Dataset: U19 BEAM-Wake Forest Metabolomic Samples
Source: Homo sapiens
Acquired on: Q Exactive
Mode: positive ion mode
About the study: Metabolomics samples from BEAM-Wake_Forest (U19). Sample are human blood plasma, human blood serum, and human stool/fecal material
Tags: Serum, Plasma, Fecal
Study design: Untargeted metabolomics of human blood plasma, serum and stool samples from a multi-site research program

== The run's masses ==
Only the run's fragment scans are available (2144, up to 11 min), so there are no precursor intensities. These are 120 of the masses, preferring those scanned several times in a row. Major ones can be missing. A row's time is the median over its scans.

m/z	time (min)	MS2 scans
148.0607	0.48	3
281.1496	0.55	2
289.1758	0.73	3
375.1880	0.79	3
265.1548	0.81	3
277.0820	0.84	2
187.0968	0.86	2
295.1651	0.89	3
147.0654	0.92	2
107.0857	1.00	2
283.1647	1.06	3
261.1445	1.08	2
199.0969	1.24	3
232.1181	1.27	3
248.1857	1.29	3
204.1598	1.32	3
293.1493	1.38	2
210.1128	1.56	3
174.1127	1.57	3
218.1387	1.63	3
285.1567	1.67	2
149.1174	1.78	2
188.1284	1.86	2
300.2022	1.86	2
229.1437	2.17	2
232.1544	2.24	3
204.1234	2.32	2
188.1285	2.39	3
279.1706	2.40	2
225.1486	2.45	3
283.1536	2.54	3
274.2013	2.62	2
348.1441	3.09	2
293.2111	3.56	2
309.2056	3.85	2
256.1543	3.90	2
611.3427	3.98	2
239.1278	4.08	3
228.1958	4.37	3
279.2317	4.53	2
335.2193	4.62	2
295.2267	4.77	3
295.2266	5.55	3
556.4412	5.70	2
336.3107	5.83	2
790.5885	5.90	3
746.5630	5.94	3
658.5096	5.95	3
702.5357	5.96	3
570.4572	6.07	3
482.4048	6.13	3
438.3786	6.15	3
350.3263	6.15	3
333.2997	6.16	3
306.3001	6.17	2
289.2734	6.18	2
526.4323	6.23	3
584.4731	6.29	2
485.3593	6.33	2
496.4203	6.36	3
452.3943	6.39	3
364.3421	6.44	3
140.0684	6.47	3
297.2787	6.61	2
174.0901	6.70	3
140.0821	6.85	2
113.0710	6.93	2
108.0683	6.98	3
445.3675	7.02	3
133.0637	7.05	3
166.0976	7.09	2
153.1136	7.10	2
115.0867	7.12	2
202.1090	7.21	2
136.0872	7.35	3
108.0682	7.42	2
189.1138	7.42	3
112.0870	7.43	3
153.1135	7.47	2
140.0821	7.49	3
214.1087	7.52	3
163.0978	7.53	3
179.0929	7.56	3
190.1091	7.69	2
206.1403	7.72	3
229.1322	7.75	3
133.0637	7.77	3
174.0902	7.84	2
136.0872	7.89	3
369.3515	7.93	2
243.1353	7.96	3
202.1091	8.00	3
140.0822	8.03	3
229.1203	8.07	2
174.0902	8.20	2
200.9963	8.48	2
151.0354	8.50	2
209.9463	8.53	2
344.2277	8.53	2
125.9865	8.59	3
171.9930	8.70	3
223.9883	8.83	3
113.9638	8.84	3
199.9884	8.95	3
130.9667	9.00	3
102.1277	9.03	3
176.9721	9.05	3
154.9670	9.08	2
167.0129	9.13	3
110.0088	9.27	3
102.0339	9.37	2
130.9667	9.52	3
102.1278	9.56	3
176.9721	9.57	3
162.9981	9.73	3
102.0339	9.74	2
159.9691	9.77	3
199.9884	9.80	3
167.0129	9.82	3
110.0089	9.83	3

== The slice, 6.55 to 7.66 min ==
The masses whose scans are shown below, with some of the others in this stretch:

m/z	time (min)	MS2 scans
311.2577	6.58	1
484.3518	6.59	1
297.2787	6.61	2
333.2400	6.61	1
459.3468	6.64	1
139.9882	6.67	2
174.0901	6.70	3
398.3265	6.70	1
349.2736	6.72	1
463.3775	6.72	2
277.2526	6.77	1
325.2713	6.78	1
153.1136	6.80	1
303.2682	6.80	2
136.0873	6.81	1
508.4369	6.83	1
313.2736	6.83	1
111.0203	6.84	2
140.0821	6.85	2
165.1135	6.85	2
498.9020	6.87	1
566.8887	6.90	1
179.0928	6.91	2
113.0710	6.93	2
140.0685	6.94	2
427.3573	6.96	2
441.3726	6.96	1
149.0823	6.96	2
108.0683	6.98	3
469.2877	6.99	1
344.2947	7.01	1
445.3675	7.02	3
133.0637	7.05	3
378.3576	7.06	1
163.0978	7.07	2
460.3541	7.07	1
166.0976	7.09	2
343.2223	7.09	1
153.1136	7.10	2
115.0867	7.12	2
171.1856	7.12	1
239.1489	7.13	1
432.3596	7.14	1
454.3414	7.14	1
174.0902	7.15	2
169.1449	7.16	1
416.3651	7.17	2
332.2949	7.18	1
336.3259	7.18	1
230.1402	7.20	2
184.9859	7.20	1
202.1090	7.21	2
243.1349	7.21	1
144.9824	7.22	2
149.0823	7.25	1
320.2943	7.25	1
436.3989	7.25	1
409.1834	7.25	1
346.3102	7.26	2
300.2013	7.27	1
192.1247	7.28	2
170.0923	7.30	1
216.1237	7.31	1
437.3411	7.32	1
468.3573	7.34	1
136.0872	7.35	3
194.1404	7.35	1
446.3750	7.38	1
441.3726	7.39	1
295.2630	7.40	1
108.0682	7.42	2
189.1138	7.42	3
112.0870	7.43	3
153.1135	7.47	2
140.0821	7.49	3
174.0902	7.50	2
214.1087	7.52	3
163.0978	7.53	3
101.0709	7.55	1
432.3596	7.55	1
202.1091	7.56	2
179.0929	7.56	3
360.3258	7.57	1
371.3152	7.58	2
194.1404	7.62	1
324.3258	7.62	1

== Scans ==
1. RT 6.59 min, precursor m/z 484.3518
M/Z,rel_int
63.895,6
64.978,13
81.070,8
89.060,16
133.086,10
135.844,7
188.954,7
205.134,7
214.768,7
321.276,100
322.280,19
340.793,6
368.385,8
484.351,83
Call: Small ions: 133.086 C6H13O3+, 89.060 C4H9O2+, 81.070 C6H9+. No confident formula. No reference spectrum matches.

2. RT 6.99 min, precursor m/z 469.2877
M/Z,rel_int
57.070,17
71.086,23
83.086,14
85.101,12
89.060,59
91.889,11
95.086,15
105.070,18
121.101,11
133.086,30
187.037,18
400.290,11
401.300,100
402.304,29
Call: Small ions: 133.086 C6H13O3+, 121.101 C9H13+, 105.070 C8H9+, 95.086 C7H11+, 89.060 C4H9O2+, 85.101 C6H13+, 83.086 C6H11+, 71.086 C5H11+, 57.070 C4H9+. No confident formula. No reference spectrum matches.

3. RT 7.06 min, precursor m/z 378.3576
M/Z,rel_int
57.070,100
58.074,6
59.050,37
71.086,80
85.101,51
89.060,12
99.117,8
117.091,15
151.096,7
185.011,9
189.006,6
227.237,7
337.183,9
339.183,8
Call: Tentatively 1-[1-(1-dodecoxypropan-2-yloxy)propan-2-yloxy]propan-2-ol, CCCCCCCCCCCCOCC(C)OCC(C)OCC(C)O or a related isomer (C21H44O4, [M+NH4]+). Class: Organooxygen compounds.
Peak assignments:
- 57.070: C4H9+
- 59.050: C3H7O+
- 71.086: C5H11+
- 85.101: C6H13+
- 99.117: C7H15+
- 117.091: C6H13O2+
- 151.096: C6H15O4+

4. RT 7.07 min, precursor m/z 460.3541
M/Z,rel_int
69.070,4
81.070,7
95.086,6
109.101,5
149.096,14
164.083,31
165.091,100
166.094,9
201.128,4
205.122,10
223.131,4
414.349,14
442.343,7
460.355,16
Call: Neutral losses: CH2O2 to 414.349. Tentative formulas, best first: C27H46N3O3+, score 0.57; C25H51NO4P+, score 0.30. If right, neutral C27H45N3O3, [M+H]+. Under C27H46N3O3+: peaks explained: 442.343 C27H44N3O2+, 414.349 C26H44N3O+, 205.122 C13H17O2+, 201.128 C14H17O+, 165.091 C10H13O2+, 149.096 C10H13O+, 109.101 C8H13+, 95.086 C7H11+, 81.070 C6H9+, 69.070 C5H9+. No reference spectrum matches.

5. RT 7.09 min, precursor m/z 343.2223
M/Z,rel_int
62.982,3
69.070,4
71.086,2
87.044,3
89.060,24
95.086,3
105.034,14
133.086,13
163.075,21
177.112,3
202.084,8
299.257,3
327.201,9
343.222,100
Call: Small ions: 133.086 C6H13O3+, 95.086 C7H11+, 89.060 C4H9O2+, 87.044 C4H7O2+, 71.086 C5H11+, 69.070 C5H9+. Tentative formulas, best first: C17H31N2O5+, score 0.32. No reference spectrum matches.

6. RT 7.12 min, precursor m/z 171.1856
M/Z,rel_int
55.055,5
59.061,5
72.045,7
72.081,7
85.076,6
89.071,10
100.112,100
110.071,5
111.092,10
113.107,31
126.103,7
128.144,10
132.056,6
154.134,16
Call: Ion C10H23N2+, likely [M+H]+ of C10H22N2; structure open.
Peak assignments:
- 55.055: C4H7+ (C6H16N2 lost)
- 59.061: C2H7N2+ (C8H16 lost)
- 72.081: C4H10N+ (C6H13N lost)
- 85.076: C4H9N2+ (C6H14 lost)
- 100.112: C6H14N+ (C4H9N lost)
- 113.107: C6H13N2+ (C4H10 lost)
- 128.144: C8H18N+ (C2H5N lost)

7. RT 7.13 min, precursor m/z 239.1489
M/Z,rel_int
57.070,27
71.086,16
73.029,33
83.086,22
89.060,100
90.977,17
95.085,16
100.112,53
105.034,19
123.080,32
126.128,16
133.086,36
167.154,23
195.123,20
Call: Best ion formula, uncertain: C10H23O6+.
Structure candidates for C10H22O6 [M+H]+, most likely first:
- pentaethylene glycol, OCCOCCOCCOCCOCCO: 43%
- something else: 57%
Peak assignments:
- 57.070: C4H9+ (C6H14O6 lost)
- 71.086: C5H11+ (C5H12O6 lost)
- 73.029: C3H5O2+
- 83.086: C6H11+
- 89.060: C4H9O2+ (C6H14O4 lost)
- 95.085: C7H11+
- 105.034: C7H5O+
- 123.080: C8H11O+
- 133.086: C6H13O3+ (C4H10O3 lost)
- 195.123: C8H19O5+ (C2H4O lost)

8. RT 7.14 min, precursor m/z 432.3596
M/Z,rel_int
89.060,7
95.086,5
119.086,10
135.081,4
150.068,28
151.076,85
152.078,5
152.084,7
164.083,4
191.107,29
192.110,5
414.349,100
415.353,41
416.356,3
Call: Neutral losses: H2O to 414.349. Small ions: 151.076 C9H11O2+, 119.086 C9H11+, 95.086 C7H11+, 89.060 C4H9O2+. No confident formula. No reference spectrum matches.

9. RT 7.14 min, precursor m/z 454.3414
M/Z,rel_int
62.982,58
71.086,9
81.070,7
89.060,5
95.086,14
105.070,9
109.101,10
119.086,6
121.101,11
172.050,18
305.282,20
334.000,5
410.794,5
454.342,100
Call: Small ions: 121.101 C9H13+, 119.086 C9H11+, 109.101 C8H13+, 105.070 C8H9+, 95.086 C7H11+, 89.060 C4H9O2+, 81.070 C6H9+, 71.086 C5H11+. No confident formula. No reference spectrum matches.

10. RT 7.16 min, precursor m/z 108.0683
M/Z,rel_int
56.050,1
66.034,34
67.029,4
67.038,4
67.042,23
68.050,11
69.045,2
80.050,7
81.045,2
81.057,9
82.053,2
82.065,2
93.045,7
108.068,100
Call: Neutral losses: HCN to 81.057. Small ions: 93.045 C5H5N2+, 80.050 C5H6N+, 68.050 C4H6N+, 67.029 C3H3N2+, 66.034 C4H4N+. No confident formula. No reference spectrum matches.

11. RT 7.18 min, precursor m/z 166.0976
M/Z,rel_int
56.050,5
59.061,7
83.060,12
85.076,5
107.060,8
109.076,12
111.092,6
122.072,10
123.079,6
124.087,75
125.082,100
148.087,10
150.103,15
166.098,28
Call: The ion is C8H12N3O+. A better scan would help confirm this.

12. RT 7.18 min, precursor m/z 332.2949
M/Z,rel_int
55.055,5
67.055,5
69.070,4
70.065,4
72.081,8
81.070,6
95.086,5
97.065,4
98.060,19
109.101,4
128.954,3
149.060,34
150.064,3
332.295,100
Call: Best ion formula, uncertain: C22H38NO+.
Peak assignments:
- 55.055: C4H7+
- 67.055: C5H7+
- 69.070: C5H9+
- 70.065: C4H8N+
- 72.081: C4H10N+
- 81.070: C6H9+
- 95.086: C7H11+
- 97.065: C6H9O+
- 98.060: C5H8NO+
- 109.101: C8H13+
- 332.295: precursor

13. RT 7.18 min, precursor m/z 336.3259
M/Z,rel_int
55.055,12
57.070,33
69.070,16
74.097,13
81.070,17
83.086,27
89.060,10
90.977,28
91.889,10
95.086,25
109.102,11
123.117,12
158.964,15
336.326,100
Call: Best ion formula, uncertain: C22H42NO+.
Peak assignments:
- 55.055: C4H7+
- 57.070: C4H9+
- 69.070: C5H9+
- 74.097: C4H12N+
- 81.070: C6H9+
- 83.086: C6H11+
- 95.086: C7H11+
- 109.102: C8H13+
- 123.117: C9H15+
- 336.326: precursor

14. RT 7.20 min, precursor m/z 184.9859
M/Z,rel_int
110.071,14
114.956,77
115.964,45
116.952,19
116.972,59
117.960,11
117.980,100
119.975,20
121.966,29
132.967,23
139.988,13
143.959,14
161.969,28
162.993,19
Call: Likely inorganic or metal-containing ion. A better scan would help confirm this.

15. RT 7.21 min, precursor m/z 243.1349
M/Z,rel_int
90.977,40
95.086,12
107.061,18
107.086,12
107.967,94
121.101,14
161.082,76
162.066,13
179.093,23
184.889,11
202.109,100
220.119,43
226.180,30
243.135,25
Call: The ion is C12H15N6+. Another ion of the same compound would help confirm this.

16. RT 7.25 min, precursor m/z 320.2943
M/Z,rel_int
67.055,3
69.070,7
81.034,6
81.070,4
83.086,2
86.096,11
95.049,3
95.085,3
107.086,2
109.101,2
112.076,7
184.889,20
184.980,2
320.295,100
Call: The ion is C21H38NO+. Class: Piperidines.
Peak assignments:
- 67.055: C5H7+
- 69.070: C5H9+
- 81.034: C5H5O+
- 81.070: C6H9+
- 83.086: C6H11+
- 86.096: C5H12N+
- 95.049: C6H7O+
- 95.085: C7H11+
- 107.086: C8H11+
- 109.101: C8H13+
- 112.076: C6H10NO+
- 320.295: precursor

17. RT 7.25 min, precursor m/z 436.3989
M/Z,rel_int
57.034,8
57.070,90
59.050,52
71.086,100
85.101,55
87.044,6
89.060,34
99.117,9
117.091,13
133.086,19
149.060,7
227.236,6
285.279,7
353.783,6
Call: Tentatively CCCCCCCCCCCCOCC(C)OCC(C)OCC(C)OCC(C)O or a related isomer (C24H50O5, [M+NH4]+). Class: Organooxygen compounds.
Peak assignments:
- 57.034: C3H5O+
- 57.070: C4H9+
- 59.050: C3H7O+
- 71.086: C5H11+
- 85.101: C6H13+
- 87.044: C4H7O2+
- 99.117: C7H15+
- 117.091: C6H13O2+

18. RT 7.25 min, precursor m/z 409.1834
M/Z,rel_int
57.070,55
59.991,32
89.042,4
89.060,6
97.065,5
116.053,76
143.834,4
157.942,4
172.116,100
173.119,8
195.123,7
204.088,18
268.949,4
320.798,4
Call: Best ion formula, uncertain: C16H34KO9+. Another ion of the same compound would help confirm this. Much of the strong signal is not assigned to this ion.

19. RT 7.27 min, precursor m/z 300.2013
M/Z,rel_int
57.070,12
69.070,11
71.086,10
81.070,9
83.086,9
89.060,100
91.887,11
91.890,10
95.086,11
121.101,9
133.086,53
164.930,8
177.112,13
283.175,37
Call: Likely Hexaethylene glycol, OCCOCCOCCOCCOCCOCCO (C12H26O7, [M+NH4]+). Class: Organooxygen compounds.
Structure candidates for C12H26O7 [M+NH4]+, most likely first:
- Hexaethylene glycol, OCCOCCOCCOCCOCCOCCO: 74%
- something else: 26%
Peak assignments:
- 57.070: C4H9+
- 69.070: C5H9+
- 71.086: C5H11+
- 81.070: C6H9+
- 83.086: C6H11+
- 89.060: C4H9O2+ (*CCOCCO)
- 95.086: C7H11+
- 121.101: C9H13+
- 133.086: C6H13O3+ (*CCOCCOCCO)
- 283.175: C12H27O7+ (NH3 lost)

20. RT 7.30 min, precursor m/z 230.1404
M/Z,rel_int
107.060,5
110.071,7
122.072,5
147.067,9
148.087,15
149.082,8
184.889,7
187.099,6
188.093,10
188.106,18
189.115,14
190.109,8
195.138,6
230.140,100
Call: Best ion formula, uncertain: C12H16N5+. A better scan would help confirm this.
Peak assignments:
- 107.060: C6H7N2+ (C6H9N3 lost)
- 110.071: C5H8N3+ (C7H8N2 lost)
- 122.072: C6H8N3+ (C6H8N2 lost)
- 147.067: C7H7N4+ (C5H9N lost)
- 148.087: C8H10N3+ (C4H6N2 lost)
- 149.082: C7H9N4+ (C5H7N lost)
- 188.093: C9H10N5+ (C3H6 lost)
- 188.106: C10H12N4+•
- 189.115: C10H13N4+ (C2H3N lost)
- 190.109: C9H12N5+ (C3H4 lost)
- 230.140: precursor

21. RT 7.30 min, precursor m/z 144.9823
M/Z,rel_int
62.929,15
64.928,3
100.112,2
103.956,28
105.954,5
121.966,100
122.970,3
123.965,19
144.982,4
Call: Likely inorganic or metal-containing ion.

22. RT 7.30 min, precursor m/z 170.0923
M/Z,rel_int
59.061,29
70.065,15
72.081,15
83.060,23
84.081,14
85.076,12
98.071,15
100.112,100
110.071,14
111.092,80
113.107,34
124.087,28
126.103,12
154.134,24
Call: Ion C7H12N3O2+, likely [M+H]+ of C7H11N3O2; structure open.
Structure candidates, most likely first:
- 1-Methyl-L-histidine, Cn1cnc(CC(N)C(=O)O)c1 as [M+H]+: 6%
- 3-methylhistidine, C[n+]1c[nH]cc1CC(N)C(=O)O as [M+H]+: 6%
- 2-(1H-imidazol-5-ylmethylamino)propanoic acid, CC(NCc1cnc[nH]1)C(=O)O as [M+H]+: 4%
- something else: 84%
Peak assignments:
- 59.061: C2H7N2+ (C5H5NO2 lost)
- 70.065: C4H8N+ (C3H4N2O2 lost)
- 72.081: C4H10N+ (C3H2N2O2 lost)
- 83.060: C4H7N2+ (C3H5NO2 lost)
- 84.081: C5H10N+ (C2H2N2O2 lost)
- 85.076: C4H9N2+ (C3H3NO2 lost)
- 98.071: C4H8N3+ (C3H4O2 lost)
- 110.071: C5H8N3+ (C2H4O2 lost)
- 111.092: C6H11N2+ (CHNO2 lost)
- 124.087: C6H10N3+ (CH2O2 lost)
- 126.103: C6H12N3+ (CO2 lost)

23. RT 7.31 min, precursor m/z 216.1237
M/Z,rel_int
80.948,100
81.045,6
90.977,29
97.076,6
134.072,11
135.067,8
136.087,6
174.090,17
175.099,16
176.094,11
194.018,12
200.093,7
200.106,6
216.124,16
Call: Small ions: 136.087 C7H10N3+, 135.067 C6H7N4+, 134.072 C7H8N3+, 97.076 C5H9N2+, 81.045 C4H5N2+. No confident formula. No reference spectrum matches.

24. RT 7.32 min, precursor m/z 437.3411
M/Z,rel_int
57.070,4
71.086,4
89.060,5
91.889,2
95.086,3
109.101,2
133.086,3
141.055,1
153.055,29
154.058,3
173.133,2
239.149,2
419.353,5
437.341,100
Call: Best ion formula, uncertain: C30H45O2+. A better scan would help confirm this.

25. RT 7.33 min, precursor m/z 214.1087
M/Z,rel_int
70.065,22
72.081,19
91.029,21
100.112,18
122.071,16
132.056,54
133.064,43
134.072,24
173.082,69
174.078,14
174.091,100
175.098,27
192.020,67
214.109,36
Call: The ion is C11H12N5+. A better scan would help confirm this.
Peak assignments:
- 70.065: C4H8N+ (C7H4N4 lost)
- 91.029: C5H3N2+ (C6H9N3 lost)
- 122.071: C6H8N3+ (C5H4N2 lost)
- 132.056: C7H6N3+ (C4H6N2 lost)
- 133.064: C7H7N3+•
- 134.072: C7H8N3+ (C4H4N2 lost)
- 173.082: C9H9N4+ (C2H3N lost)
- 174.078: C8H8N5+ (C3H4 lost)
- 174.091: C9H10N4+•
- 175.098: C9H11N4+ (C2HN lost)
- 214.109: precursor

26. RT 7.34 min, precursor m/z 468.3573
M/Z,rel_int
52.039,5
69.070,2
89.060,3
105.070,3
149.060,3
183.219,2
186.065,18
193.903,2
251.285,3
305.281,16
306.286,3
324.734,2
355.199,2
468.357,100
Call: Small ions: 105.070 C8H9+, 89.060 C4H9O2+, 69.070 C5H9+. No confident formula. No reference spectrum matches.

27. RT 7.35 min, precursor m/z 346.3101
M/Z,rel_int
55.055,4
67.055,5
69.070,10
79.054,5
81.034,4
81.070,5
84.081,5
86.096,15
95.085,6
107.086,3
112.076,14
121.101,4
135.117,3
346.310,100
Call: Ion C23H40NO+, likely [M+H]+ of C23H39NO; structure open. Class: Piperidines.
Peak assignments:
- 55.055: C4H7+
- 67.055: C5H7+
- 69.070: C5H9+
- 79.054: C6H7+
- 81.034: C5H5O+
- 81.070: C6H9+
- 84.081: C5H10N+
- 86.096: C5H12N+
- 95.085: C7H11+
- 107.086: C8H11+
- 112.076: C6H10NO+
- 121.101: C9H13+
- 135.117: C10H15+
- 346.310: precursor

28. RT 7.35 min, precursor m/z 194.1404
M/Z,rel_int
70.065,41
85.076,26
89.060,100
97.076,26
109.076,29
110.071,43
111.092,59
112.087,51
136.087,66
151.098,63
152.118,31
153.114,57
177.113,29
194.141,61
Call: Best ion formula, uncertain: C9H16N5+. A better scan would help confirm this.
Peak assignments:
- 70.065: C4H8N+ (C5H8N4 lost)
- 85.076: C4H9N2+ (C5H7N3 lost)
- 97.076: C5H9N2+ (C4H7N3 lost)
- 109.076: C6H9N2+ (C3H7N3 lost)
- 110.071: C5H8N3+ (C4H8N2 lost)
- 111.092: C6H11N2+ (C3H5N3 lost)
- 112.087: C5H10N3+ (C4H6N2 lost)
- 136.087: C7H10N3+ (C2H6N2 lost)
- 151.098: C7H11N4+ (C2H5N lost)
- 152.118: C8H14N3+ (CH2N2 lost)
- 153.114: C7H13N4+ (C2H3N lost)
- 194.141: precursor

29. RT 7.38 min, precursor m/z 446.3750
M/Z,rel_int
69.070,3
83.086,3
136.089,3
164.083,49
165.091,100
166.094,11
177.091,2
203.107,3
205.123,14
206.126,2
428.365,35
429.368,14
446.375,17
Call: Neutral losses: H2O to 428.365. Tentative formulas, best first: C27H48N3O2+, score 0.67. If right, neutral C27H47N3O2, [M+H]+. Under C27H48N3O2+: fragments: 428.365 C27H46N3O+, 205.123 C13H17O2+, 165.091 C10H13O2+. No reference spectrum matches.

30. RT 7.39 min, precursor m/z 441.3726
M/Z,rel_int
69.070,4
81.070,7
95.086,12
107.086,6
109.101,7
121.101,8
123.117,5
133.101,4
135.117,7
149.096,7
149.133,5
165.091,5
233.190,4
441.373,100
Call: Tentatively 11-oxo-alpha-amyrin, CC1CCC2(C)CCC3(C)C(=CC(=O)C4C5(C)CCC(O)C(C)(C)C5CCC43C)C2C1C or a related isomer (C30H48O2, [M+H]+). Class: Prenol lipids.
Structure candidates for C30H48O2 [M+H]+, most likely first:
- 11-oxo-alpha-amyrin, CC1CCC2(C)CCC3(C)C(=CC(=O)C4C5(C)CCC(O)C(C)(C)C5CCC43C)C2C1C: 22%
- 11-oxo-beta-amyrin, CC1(C)CCC2(C)CCC3(C)C(=CC(=O)C4C5(C)CCC(O)C(C)(C)C5CCC43C)C2C1: 18%
- something else: 60%
Peak assignments:
- 69.070: C5H9+
- 81.070: C6H9+
- 95.086: C7H11+
- 107.086: C8H11+
- 109.101: C8H13+
- 121.101: C9H13+
- 123.117: C9H15+
- 133.101: C10H13+
- 135.117: C10H15+
- 149.096: C10H13O+
- 149.133: C11H17+
- 165.091: C10H13O2+
- 233.190: C16H25O+
- 441.373: precursor

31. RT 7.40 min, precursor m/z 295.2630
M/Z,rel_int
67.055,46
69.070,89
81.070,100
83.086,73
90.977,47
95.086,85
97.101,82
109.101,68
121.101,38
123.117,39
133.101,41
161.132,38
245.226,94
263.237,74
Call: A weak lead: FA 18:1;O methyl ester, C19H36O3, [M+H-H2O]+.
Peak assignments:
- 67.055: C5H7+
- 69.070: C5H9+
- 81.070: C6H9+
- 83.086: C6H11+
- 95.086: C7H11+
- 97.101: C7H13+ (C12H22O2 lost)
- 109.101: C8H13+ (C11H22O2 lost)
- 121.101: C9H13+ (C10H22O2 lost)
- 123.117: C9H15+ (C10H20O2 lost)
- 133.101: C10H13+
- 161.132: C12H17+
- 245.226: C18H29+
- 263.237: C18H31O+ (CH4O lost)

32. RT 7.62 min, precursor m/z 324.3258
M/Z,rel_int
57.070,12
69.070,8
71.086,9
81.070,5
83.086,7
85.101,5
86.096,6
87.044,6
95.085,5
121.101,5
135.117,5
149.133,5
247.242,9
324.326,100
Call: Best ion formula, uncertain: C21H42NO+.
Peak assignments:
- 57.070: C4H9+
- 69.070: C5H9+
- 71.086: C5H11+
- 81.070: C6H9+
- 83.086: C6H11+
- 85.101: C6H13+
- 86.096: C5H12N+
- 95.085: C7H11+
- 121.101: C9H13+
- 135.117: C10H15+
- 149.133: C11H17+
- 247.242: C18H31+
- 324.326: precursor

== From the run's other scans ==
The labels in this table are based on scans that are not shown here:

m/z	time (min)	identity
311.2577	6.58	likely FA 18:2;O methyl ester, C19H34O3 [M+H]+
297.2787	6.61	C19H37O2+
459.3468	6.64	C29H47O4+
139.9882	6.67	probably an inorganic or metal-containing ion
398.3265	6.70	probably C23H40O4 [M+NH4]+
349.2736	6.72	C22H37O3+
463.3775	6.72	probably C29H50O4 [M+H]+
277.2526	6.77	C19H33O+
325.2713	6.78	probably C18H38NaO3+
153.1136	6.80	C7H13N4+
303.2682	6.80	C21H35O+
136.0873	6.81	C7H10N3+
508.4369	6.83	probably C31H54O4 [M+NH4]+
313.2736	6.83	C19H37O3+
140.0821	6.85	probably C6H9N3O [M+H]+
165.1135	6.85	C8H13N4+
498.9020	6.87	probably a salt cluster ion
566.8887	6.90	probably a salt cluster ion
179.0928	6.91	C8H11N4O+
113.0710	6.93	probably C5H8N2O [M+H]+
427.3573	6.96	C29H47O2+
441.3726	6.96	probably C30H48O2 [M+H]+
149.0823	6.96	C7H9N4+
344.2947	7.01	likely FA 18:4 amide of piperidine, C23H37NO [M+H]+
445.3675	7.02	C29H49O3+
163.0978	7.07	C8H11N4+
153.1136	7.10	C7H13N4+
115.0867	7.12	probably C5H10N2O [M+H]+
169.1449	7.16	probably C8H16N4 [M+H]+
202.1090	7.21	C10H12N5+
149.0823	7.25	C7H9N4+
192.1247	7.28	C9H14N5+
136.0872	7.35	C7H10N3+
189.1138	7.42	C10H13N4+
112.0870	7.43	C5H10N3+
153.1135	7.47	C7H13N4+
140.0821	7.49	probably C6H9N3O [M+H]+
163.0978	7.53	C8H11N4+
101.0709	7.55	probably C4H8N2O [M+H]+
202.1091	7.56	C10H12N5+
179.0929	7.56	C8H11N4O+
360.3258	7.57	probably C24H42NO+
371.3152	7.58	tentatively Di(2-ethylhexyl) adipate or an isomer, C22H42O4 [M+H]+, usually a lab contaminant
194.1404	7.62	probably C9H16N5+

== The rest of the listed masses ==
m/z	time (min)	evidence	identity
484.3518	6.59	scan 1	not assigned
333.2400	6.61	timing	probably [M+Na]+ of the molecule that gives 311.2577 (likely FA 18:2;O methyl ester)
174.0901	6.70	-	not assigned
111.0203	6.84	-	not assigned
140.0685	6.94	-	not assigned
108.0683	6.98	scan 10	not assigned
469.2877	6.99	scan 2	not assigned
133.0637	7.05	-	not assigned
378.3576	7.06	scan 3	tentatively 1-[1-(1-dodecoxypropan-2-yloxy)propan-2-yloxy]propan-2-ol or an isomer, C21H44O4 [M+NH4]+, usually a lab contaminant
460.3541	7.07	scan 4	not assigned
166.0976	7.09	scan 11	probably C8H12N3O+
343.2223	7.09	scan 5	not assigned
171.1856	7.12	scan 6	probably C10H22N2 [M+H]+
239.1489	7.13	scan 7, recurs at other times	tentatively C10H23O6+ (perhaps background, or a peak's tail)
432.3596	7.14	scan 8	not assigned
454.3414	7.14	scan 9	not assigned
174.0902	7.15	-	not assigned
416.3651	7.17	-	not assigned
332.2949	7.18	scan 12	tentatively C22H38NO+
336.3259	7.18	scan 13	tentatively C22H42NO+
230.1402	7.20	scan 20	tentatively C12H16N5+
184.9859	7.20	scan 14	probably an inorganic or metal-containing ion
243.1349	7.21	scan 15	probably C12H15N6+
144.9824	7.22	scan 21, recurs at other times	probably an inorganic or metal-containing ion (perhaps background, or a peak's tail)
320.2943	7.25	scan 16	C21H38NO+
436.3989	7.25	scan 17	tentatively CCCCCCCCCCCCOCC(C)OCC(C)OCC(C)OCC(C)O or an isomer, C24H50O5 [M+NH4]+, usually a lab contaminant
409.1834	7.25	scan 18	tentatively C16H34KO9+ (the spectrum may be mixed)
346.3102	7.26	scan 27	probably C23H39NO [M+H]+
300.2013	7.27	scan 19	likely Hexaethylene glycol, C12H26O7 [M+NH4]+, usually a lab contaminant
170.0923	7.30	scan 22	probably C7H11N3O2 [M+H]+
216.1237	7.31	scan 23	not assigned
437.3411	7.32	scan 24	tentatively C30H45O2+
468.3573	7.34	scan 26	not assigned
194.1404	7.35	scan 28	tentatively C9H16N5+
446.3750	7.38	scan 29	not assigned
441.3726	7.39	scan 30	tentatively 11-oxo-alpha-amyrin or an isomer, C30H48O2 [M+H]+
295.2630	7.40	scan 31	tentatively FA 18:1;O methyl ester, C19H36O3 [M+H-H2O]+
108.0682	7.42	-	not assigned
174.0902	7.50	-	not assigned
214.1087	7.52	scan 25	probably C11H12N5+
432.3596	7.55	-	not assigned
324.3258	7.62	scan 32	tentatively C21H42NO+

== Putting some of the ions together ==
- At 6.58 min, 2 masses probably come from one molecule, likely FA 18:2;O methyl ester (C19H34O3): 311.2577 [M+H]+ and 333.2400 [M+Na]+.